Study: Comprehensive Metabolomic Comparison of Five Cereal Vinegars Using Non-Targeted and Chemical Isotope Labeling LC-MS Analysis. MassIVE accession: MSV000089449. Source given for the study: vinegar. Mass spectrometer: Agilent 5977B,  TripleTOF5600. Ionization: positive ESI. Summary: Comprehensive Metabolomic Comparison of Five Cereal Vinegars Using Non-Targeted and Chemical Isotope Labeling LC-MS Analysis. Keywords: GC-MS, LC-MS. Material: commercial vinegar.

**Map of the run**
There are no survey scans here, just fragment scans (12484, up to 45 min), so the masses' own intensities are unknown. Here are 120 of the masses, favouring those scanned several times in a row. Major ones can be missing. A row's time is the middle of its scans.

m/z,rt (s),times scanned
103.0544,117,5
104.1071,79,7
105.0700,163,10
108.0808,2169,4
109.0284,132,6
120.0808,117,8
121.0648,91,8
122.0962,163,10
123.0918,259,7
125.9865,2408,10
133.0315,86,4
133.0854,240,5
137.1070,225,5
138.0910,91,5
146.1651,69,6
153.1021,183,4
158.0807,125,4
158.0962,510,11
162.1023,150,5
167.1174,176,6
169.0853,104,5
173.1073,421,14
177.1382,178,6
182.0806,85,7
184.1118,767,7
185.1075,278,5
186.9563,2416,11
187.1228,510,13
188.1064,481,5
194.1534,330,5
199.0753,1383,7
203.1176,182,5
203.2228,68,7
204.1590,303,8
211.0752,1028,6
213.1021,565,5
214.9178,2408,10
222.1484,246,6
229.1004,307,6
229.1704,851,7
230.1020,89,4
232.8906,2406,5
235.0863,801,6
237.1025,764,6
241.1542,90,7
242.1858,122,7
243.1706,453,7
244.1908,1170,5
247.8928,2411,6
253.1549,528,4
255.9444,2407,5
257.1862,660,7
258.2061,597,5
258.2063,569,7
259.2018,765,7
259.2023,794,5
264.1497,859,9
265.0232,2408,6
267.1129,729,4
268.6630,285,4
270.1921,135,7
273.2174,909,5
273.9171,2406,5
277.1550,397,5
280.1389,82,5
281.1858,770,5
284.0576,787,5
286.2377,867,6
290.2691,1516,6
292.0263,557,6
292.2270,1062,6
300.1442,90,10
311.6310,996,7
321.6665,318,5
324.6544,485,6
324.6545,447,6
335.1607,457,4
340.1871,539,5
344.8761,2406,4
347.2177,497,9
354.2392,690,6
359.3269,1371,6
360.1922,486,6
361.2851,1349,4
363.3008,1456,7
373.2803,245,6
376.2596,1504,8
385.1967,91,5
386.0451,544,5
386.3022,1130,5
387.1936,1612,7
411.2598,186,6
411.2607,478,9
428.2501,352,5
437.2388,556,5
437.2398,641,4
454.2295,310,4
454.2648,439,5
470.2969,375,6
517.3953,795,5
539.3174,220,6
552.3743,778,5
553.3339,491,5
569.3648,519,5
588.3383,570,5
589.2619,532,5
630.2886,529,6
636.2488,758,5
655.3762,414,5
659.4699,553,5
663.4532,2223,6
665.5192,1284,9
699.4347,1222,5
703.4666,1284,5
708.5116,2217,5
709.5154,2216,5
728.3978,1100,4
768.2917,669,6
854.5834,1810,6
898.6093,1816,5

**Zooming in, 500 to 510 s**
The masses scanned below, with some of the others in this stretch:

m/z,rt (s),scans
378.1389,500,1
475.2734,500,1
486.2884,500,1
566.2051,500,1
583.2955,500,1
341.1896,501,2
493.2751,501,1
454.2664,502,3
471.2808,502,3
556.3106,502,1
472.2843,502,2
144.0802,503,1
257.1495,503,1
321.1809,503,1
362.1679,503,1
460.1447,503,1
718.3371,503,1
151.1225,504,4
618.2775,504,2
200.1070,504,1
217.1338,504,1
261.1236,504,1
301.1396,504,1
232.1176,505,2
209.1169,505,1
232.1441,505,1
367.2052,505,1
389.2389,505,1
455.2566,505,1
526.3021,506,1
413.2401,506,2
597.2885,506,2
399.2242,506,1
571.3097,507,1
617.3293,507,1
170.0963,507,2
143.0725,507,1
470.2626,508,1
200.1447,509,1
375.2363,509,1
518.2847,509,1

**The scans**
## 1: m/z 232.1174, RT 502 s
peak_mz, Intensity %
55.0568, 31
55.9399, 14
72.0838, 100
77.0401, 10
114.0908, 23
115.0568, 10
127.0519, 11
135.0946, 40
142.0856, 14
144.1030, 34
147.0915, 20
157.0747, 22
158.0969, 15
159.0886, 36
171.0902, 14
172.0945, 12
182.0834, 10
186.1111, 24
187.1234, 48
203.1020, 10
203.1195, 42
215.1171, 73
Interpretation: Best ion formula, uncertain: C10H18NO5+. Some main peaks are unassigned, so the spectrum may be mixed.

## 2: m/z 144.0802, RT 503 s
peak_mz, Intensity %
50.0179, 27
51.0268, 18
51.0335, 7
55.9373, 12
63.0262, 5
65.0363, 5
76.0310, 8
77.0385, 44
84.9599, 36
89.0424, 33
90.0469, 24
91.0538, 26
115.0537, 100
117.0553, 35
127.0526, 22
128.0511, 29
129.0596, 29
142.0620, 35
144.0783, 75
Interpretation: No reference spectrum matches. No formula scored well. Neutral losses: NH3 to 127.0526. Low-mass fragments fit 117.0553 C5H9O3+, 115.0537 C9H7+, 91.0538 C7H7+, 77.0385 C6H5+. Often a marker: 91.0538 (benzyl or tropylium); isomers are possible.

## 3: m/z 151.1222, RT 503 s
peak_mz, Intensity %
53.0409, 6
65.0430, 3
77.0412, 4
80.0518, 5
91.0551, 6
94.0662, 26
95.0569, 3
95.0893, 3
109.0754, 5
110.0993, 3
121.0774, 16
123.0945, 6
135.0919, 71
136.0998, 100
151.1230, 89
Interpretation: [M+H]+ of C9H14N2; best candidate, uncertain: 2-ethyl-3,5,6-trimethylpyrazine, CCc1nc(C)c(C)nc1C. Likely class: Diazines.
Peak assignments: 91.0551 = C7H7+ loss of C2H8N2; 94.0662 = C6H8N+ loss of C3H7N; 109.0754 = C6H9N2+ loss of C3H6; 135.0919 = C8H11N2+ loss of CH4; 136.0998 = C8H12N2+•; 151.1230 = C9H15N2+ (precursor)
Ranked candidates for C9H14N2 [M+H]+: 2-ethyl-3,5,6-trimethylpyrazine, CCc1nc(C)c(C)nc1C, p=0.57; Diethylmethyl pyrazine, CCc1ncc(C)nc1CC, p=0.06; not listed, p=0.37

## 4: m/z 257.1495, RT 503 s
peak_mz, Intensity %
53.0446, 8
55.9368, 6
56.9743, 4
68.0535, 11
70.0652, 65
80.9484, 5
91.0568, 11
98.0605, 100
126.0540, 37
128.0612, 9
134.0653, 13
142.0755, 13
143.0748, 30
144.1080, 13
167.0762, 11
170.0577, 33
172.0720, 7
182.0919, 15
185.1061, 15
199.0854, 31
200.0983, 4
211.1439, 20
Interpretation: Likely formula C12H20N2O4 ([M+H]+, ion C12H21N2O4+). Likely class: Carboxylic acids and derivatives. A better scan would help confirm this.
Peak assignments: 70.0652 = C4H8N+; 98.0605 = C5H8NO+; 126.0540 = C6H8NO2+; 170.0577 = C8H10O4+•; 185.1061 = C12H13N2+; 199.0854 = C9H13NO4+•; 211.1439 = C11H19N2O2+ loss of CH2O2

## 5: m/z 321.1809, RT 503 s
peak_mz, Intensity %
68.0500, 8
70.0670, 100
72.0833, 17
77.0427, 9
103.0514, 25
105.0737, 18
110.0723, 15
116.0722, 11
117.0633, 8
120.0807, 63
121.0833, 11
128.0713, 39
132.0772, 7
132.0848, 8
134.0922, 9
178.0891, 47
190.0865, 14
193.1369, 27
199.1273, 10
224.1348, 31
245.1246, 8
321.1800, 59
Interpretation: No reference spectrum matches. No formula scored well. Low-mass fragments fit 128.0713 C6H10NO2+, 120.0807 C8H10N+, 68.0500 C4H6N+. Often a marker: 120.0807 (phenylalanine immonium); isomers are possible.

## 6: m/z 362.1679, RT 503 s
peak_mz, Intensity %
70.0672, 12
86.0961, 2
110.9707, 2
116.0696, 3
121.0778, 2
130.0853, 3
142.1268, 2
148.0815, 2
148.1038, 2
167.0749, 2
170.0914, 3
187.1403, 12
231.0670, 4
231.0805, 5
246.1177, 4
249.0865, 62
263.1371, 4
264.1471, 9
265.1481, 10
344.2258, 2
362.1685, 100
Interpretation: Likely formula C16H25N3O5 ([M+Na]+, ion C16H25N3NaO5+). This ion alone may not settle the call.
Peak assignments: 116.0696 = C5H10NO2+; 130.0853 = C6H12NO2+; 231.0670 = C13H11O4+; 362.1685 = C16H25N3NaO5+ (precursor)

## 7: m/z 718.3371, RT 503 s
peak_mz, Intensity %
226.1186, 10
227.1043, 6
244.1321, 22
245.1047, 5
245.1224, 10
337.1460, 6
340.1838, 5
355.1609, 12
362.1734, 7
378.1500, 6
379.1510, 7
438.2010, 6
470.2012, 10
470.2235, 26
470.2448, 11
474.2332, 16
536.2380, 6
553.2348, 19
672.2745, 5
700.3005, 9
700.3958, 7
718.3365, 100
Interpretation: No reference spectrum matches. No formula scored well.

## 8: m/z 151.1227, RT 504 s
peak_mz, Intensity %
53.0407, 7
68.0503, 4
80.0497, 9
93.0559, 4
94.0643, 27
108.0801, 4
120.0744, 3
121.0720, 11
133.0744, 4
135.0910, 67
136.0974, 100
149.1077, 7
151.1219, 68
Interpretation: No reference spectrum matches. No formula scored well. Low-mass fragments fit 136.0974 C5H14NO3+, 80.0497 C5H6N+.

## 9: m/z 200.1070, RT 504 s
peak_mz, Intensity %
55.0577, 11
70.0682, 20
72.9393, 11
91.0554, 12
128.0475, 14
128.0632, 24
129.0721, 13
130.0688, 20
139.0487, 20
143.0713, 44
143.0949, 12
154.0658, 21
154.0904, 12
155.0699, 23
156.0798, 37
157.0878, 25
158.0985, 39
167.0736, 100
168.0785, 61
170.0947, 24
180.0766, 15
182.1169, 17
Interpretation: Likely formula C13H13NO ([M+H]+, ion C13H14NO+). Some main peaks are unassigned, so the spectrum may be mixed.

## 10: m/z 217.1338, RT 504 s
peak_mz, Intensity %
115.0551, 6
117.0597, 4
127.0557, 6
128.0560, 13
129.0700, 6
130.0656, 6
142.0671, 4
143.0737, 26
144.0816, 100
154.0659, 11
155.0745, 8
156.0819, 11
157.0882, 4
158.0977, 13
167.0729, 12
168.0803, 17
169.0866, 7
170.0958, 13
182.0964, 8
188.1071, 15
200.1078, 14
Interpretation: Ion formula C13H17N2O+; adduct and structure open. May be an in-source fragment.
Peak assignments: 115.0551 = C9H7+; 129.0700 = C10H9+ loss of C3H8N2O; 130.0656 = C9H8N+ loss of C4H9NO; 143.0737 = C10H9N+•; 144.0816 = C10H10N+ loss of C3H7NO; 154.0659 = C11H8N+; 156.0819 = C11H10N+ loss of C2H7NO; 158.0977 = C11H12N+ loss of C2H5NO; 167.0729 = C12H9N+•; 168.0803 = C12H10N+; 170.0958 = C12H12N+ loss of CH5NO; 182.0964 = C13H12N+ loss of H2O + NH3; 188.1071 = C12H14NO+ loss of CH3N; 200.1078 = C13H14NO+ loss of NH3

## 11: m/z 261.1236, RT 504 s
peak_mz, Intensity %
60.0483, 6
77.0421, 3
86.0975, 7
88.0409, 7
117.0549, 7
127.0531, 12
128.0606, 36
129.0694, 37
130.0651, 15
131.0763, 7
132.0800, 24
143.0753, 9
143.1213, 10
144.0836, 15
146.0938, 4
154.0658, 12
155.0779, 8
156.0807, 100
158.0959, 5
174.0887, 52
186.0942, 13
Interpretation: Best ion formula, uncertain: C14H17N2O3+. This spectrum alone may not be enough to confirm it.
Peak assignments: 86.0975 = C5H12N+; 117.0549 = C5H9O3+; 127.0531 = C10H7+; 129.0694 = C10H9+; 130.0651 = C9H8N+; 132.0800 = C9H10N+; 154.0658 = C11H8N+; 156.0807 = C11H10N+; 158.0959 = C11H12N+

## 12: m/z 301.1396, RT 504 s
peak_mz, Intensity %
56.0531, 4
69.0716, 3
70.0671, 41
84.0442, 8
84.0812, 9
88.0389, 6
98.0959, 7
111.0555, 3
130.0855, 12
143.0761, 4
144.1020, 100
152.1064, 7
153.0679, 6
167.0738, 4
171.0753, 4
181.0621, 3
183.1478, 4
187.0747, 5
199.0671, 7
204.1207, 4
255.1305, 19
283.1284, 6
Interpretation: Likely formula C13H20N2O6 ([M+H]+, ion C13H21N2O6+). Likely class: Carboxylic acids and derivatives.
Peak assignments: 84.0442 = C4H6NO+; 84.0812 = C5H10N+; 88.0389 = C3H6NO2+; 98.0959 = C6H12N+; 130.0855 = C6H12NO2+; 144.1020 = C7H14NO2+; 152.1064 = C9H14NO+; 187.0747 = C12H11O2+; 283.1284 = C13H19N2O5+ loss of H2O

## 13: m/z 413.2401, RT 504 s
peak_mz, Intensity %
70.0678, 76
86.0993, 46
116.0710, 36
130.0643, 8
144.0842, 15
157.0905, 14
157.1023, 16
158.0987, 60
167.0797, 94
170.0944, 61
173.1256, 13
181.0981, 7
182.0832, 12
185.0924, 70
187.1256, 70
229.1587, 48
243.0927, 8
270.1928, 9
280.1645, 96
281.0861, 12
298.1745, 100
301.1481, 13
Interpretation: Likely formula C19H32N4O6 ([M+H]+, ion C19H33N4O6+). A better scan would help confirm this.
Peak assignments: 116.0710 = C5H10NO2+; 130.0643 = C9H8N+; 157.1023 = C12H13+; 181.0981 = C9H13N2O2+; 182.0832 = C12H10N2+•; 185.0924 = C8H13N2O3+; 229.1587 = C16H21O+; 280.1645 = C14H22N3O3+; 298.1745 = C14H24N3O4+

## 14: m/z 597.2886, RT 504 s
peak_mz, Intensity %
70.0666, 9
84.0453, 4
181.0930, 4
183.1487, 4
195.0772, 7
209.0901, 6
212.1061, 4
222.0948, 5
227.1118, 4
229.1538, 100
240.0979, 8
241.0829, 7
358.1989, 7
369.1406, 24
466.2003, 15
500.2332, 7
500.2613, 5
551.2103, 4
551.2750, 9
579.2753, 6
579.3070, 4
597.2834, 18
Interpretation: Likely formula C26H40N6O10 ([M+H]+, ion C26H41N6O10+).
Peak assignments: 84.0453 = C4H6NO+; 181.0930 = C4H13N4O4+; 195.0772 = C9H11N2O3+; 212.1061 = C14H14NO+; 227.1118 = C8H19O7+; 229.1538 = C11H21N2O3+; 240.0979 = C10H14N3O4+; 369.1406 = C15H21N4O7+; 466.2003 = C25H28N3O6+; 500.2332 = C21H34N5O9+ loss of C5H7NO; 500.2613 = C23H38N3O9+ loss of C3H3N3O; 579.2753 = C26H39N6O9+ loss of H2O; 597.2834 = C26H41N6O10+ (precursor)
Ranked candidates for C26H40N6O10 [M+H]+: CCC(C)C(NC(=O)C1CCCN1C(=O)C(CCC(N)=O)NC(=O)C(CCC(=O)O)NC(=O)C1CCC(=O)N1)C(=O)O (in silico), p=0.11; CC(C)CC(NC(=O)C1CCCN1C(=O)C(CCC(N)=O)NC(=O)C(CCC(=O)O)NC(=O)C1CCC(=O)N1)C(=O)O (in silico), p=0.03; not listed, p=0.86

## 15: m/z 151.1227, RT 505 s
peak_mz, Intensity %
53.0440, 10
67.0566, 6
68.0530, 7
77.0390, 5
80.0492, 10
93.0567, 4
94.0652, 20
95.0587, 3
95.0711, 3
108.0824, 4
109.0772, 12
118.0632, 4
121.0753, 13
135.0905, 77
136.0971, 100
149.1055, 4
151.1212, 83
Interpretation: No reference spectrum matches. No formula scored well. Low-mass fragments fit 109.0772 C6H9N2+, 94.0652 C6H8N+, 80.0492 C5H6N+.

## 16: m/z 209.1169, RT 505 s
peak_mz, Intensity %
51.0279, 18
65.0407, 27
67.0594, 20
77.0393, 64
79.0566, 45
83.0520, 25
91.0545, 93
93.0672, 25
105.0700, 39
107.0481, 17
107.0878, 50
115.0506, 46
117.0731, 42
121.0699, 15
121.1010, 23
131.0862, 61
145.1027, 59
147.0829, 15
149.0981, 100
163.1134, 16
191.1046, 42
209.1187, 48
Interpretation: Ion formula C12H17O3+; adduct and structure open. A better scan would help confirm this. Some main peaks are unassigned, so the spectrum may be mixed.

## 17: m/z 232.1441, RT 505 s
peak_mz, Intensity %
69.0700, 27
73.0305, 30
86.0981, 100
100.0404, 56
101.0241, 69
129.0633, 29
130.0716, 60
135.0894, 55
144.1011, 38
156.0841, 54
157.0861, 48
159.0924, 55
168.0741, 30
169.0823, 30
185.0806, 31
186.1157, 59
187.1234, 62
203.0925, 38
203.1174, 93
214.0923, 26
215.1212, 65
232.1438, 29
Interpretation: Best ion formula, uncertain: C13H18N3O+. Some main peaks are unassigned, so the spectrum may be mixed.

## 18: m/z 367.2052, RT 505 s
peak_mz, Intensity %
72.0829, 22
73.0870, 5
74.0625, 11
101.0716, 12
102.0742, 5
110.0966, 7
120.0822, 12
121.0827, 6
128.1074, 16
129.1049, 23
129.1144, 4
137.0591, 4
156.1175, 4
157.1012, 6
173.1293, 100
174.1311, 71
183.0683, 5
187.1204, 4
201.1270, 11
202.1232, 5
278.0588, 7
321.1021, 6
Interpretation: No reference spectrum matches. No formula scored well. Low-mass fragments fit 157.1012 C12H13+, 110.0966 C7H12N+, 101.0716 C4H9N2O+.

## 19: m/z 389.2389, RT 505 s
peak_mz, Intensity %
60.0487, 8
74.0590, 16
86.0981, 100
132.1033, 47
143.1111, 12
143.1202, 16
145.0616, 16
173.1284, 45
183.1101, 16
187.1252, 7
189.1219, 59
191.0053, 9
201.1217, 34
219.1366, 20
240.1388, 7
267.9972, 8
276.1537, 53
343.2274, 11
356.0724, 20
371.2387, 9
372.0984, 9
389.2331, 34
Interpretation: Best ion formula, uncertain: C17H33N4O6+. A better scan would help confirm this.

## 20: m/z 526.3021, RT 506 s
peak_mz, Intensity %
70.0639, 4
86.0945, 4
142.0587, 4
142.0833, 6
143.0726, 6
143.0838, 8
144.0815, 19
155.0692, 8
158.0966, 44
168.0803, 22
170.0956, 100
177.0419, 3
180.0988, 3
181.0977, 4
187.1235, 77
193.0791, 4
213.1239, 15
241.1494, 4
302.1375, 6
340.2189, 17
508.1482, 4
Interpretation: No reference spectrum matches. No formula scored well. Low-mass fragments fit 158.0966 C11H12N+, 144.0815 C10H10N+.

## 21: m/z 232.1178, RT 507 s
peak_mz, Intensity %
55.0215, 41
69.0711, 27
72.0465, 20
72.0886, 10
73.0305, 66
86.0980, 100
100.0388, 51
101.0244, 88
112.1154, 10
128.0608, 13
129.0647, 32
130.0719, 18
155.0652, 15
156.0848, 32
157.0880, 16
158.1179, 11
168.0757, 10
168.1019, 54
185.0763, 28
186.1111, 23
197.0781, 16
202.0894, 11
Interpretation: Likely formula C10H17NO5 ([M+H]+, ion C10H18NO5+). Some main peaks are unassigned, so the spectrum may be mixed.

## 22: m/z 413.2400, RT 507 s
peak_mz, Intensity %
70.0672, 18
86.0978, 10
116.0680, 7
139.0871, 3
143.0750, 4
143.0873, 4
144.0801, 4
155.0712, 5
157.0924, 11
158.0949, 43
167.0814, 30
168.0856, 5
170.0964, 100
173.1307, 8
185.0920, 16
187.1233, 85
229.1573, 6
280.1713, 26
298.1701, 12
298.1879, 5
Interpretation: Likely formula C19H32N4O6 ([M+H]+, ion C19H33N4O6+). Likely class: Polypeptides. A better scan would help confirm this.
Peak assignments: 144.0801 = C10H10N+; 155.0712 = C8H11O3+; 167.0814 = C8H11N2O2+; 170.0964 = C12H12N+; 185.0920 = C8H13N2O3+; 187.1233 = C12H15N2+

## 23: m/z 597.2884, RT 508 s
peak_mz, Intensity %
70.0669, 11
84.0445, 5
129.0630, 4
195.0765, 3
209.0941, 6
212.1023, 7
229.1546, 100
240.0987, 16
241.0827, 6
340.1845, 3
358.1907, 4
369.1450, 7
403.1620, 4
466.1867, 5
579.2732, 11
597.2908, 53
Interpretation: Likely formula C26H40N6O10 ([M+H]+, ion C26H41N6O10+). A better scan would help confirm this.
Peak assignments: 84.0445 = C4H6NO+; 212.1023 = C9H14N3O3+; 229.1546 = C11H21N2O3+; 240.0987 = C10H14N3O4+; 579.2732 = C26H39N6O9+ loss of H2O; 597.2908 = C26H41N6O10+ (precursor)
Ranked candidates for C26H40N6O10 [M+H]+: CCC(C)C(NC(=O)C1CCCN1C(=O)C(CCC(N)=O)NC(=O)C(CCC(=O)O)NC(=O)C1CCC(=O)N1)C(=O)O (in silico), p=0.10; not listed, p=0.90

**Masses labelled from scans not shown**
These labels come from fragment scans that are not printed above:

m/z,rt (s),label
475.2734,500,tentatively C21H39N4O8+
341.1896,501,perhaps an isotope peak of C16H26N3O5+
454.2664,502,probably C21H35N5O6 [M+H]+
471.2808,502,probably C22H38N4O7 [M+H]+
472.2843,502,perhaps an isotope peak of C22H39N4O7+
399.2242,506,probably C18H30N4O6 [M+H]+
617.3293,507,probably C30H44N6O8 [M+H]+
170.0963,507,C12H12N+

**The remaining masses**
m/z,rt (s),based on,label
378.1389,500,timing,probably [M+K]+ of the molecule that gives 362.1679 (C16H25N3O5)
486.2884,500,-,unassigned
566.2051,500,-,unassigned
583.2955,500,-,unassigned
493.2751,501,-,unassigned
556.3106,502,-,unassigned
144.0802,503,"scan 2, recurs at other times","unassigned (perhaps background, or a peak's tail)"
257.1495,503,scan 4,probably C12H20N2O4 [M+H]+
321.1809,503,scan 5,unassigned
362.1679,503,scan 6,probably C16H25N3O5 [M+Na]+
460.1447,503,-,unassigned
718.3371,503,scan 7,unassigned
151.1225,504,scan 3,"tentatively 2-ethyl-3,5,6-trimethylpyrazine, C9H14N2 [M+H]+"
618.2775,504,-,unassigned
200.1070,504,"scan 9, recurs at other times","probably C13H13NO [M+H]+ (the spectrum may be mixed) (perhaps background, or a peak's tail)"
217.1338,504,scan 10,C13H17N2O+
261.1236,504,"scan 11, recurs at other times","tentatively C14H17N2O3+ (perhaps background, or a peak's tail)"
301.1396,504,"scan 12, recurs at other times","probably C13H20N2O6 [M+H]+ (perhaps background, or a peak's tail)"
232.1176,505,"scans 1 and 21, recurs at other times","probably C10H17NO5 [M+H]+ (the spectrum may be mixed) (perhaps background, or a peak's tail)"
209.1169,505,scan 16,probably C12H17O3+ (the spectrum may be mixed)
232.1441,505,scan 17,tentatively C13H18N3O+ (the spectrum may be mixed)
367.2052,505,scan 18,unassigned
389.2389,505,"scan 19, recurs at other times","tentatively C17H33N4O6+ (perhaps background, or a peak's tail)"
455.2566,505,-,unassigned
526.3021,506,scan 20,unassigned
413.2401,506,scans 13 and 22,probably C19H32N4O6 [M+H]+
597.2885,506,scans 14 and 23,probably C26H40N6O10 [M+H]+
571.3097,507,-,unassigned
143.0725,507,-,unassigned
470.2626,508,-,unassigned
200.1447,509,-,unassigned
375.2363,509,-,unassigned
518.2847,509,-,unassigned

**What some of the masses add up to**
- At 503 s, 2 masses probably come from one molecule, C16H25N3O5: 362.1679 [M+Na]+ and 378.1389 [M+K]+.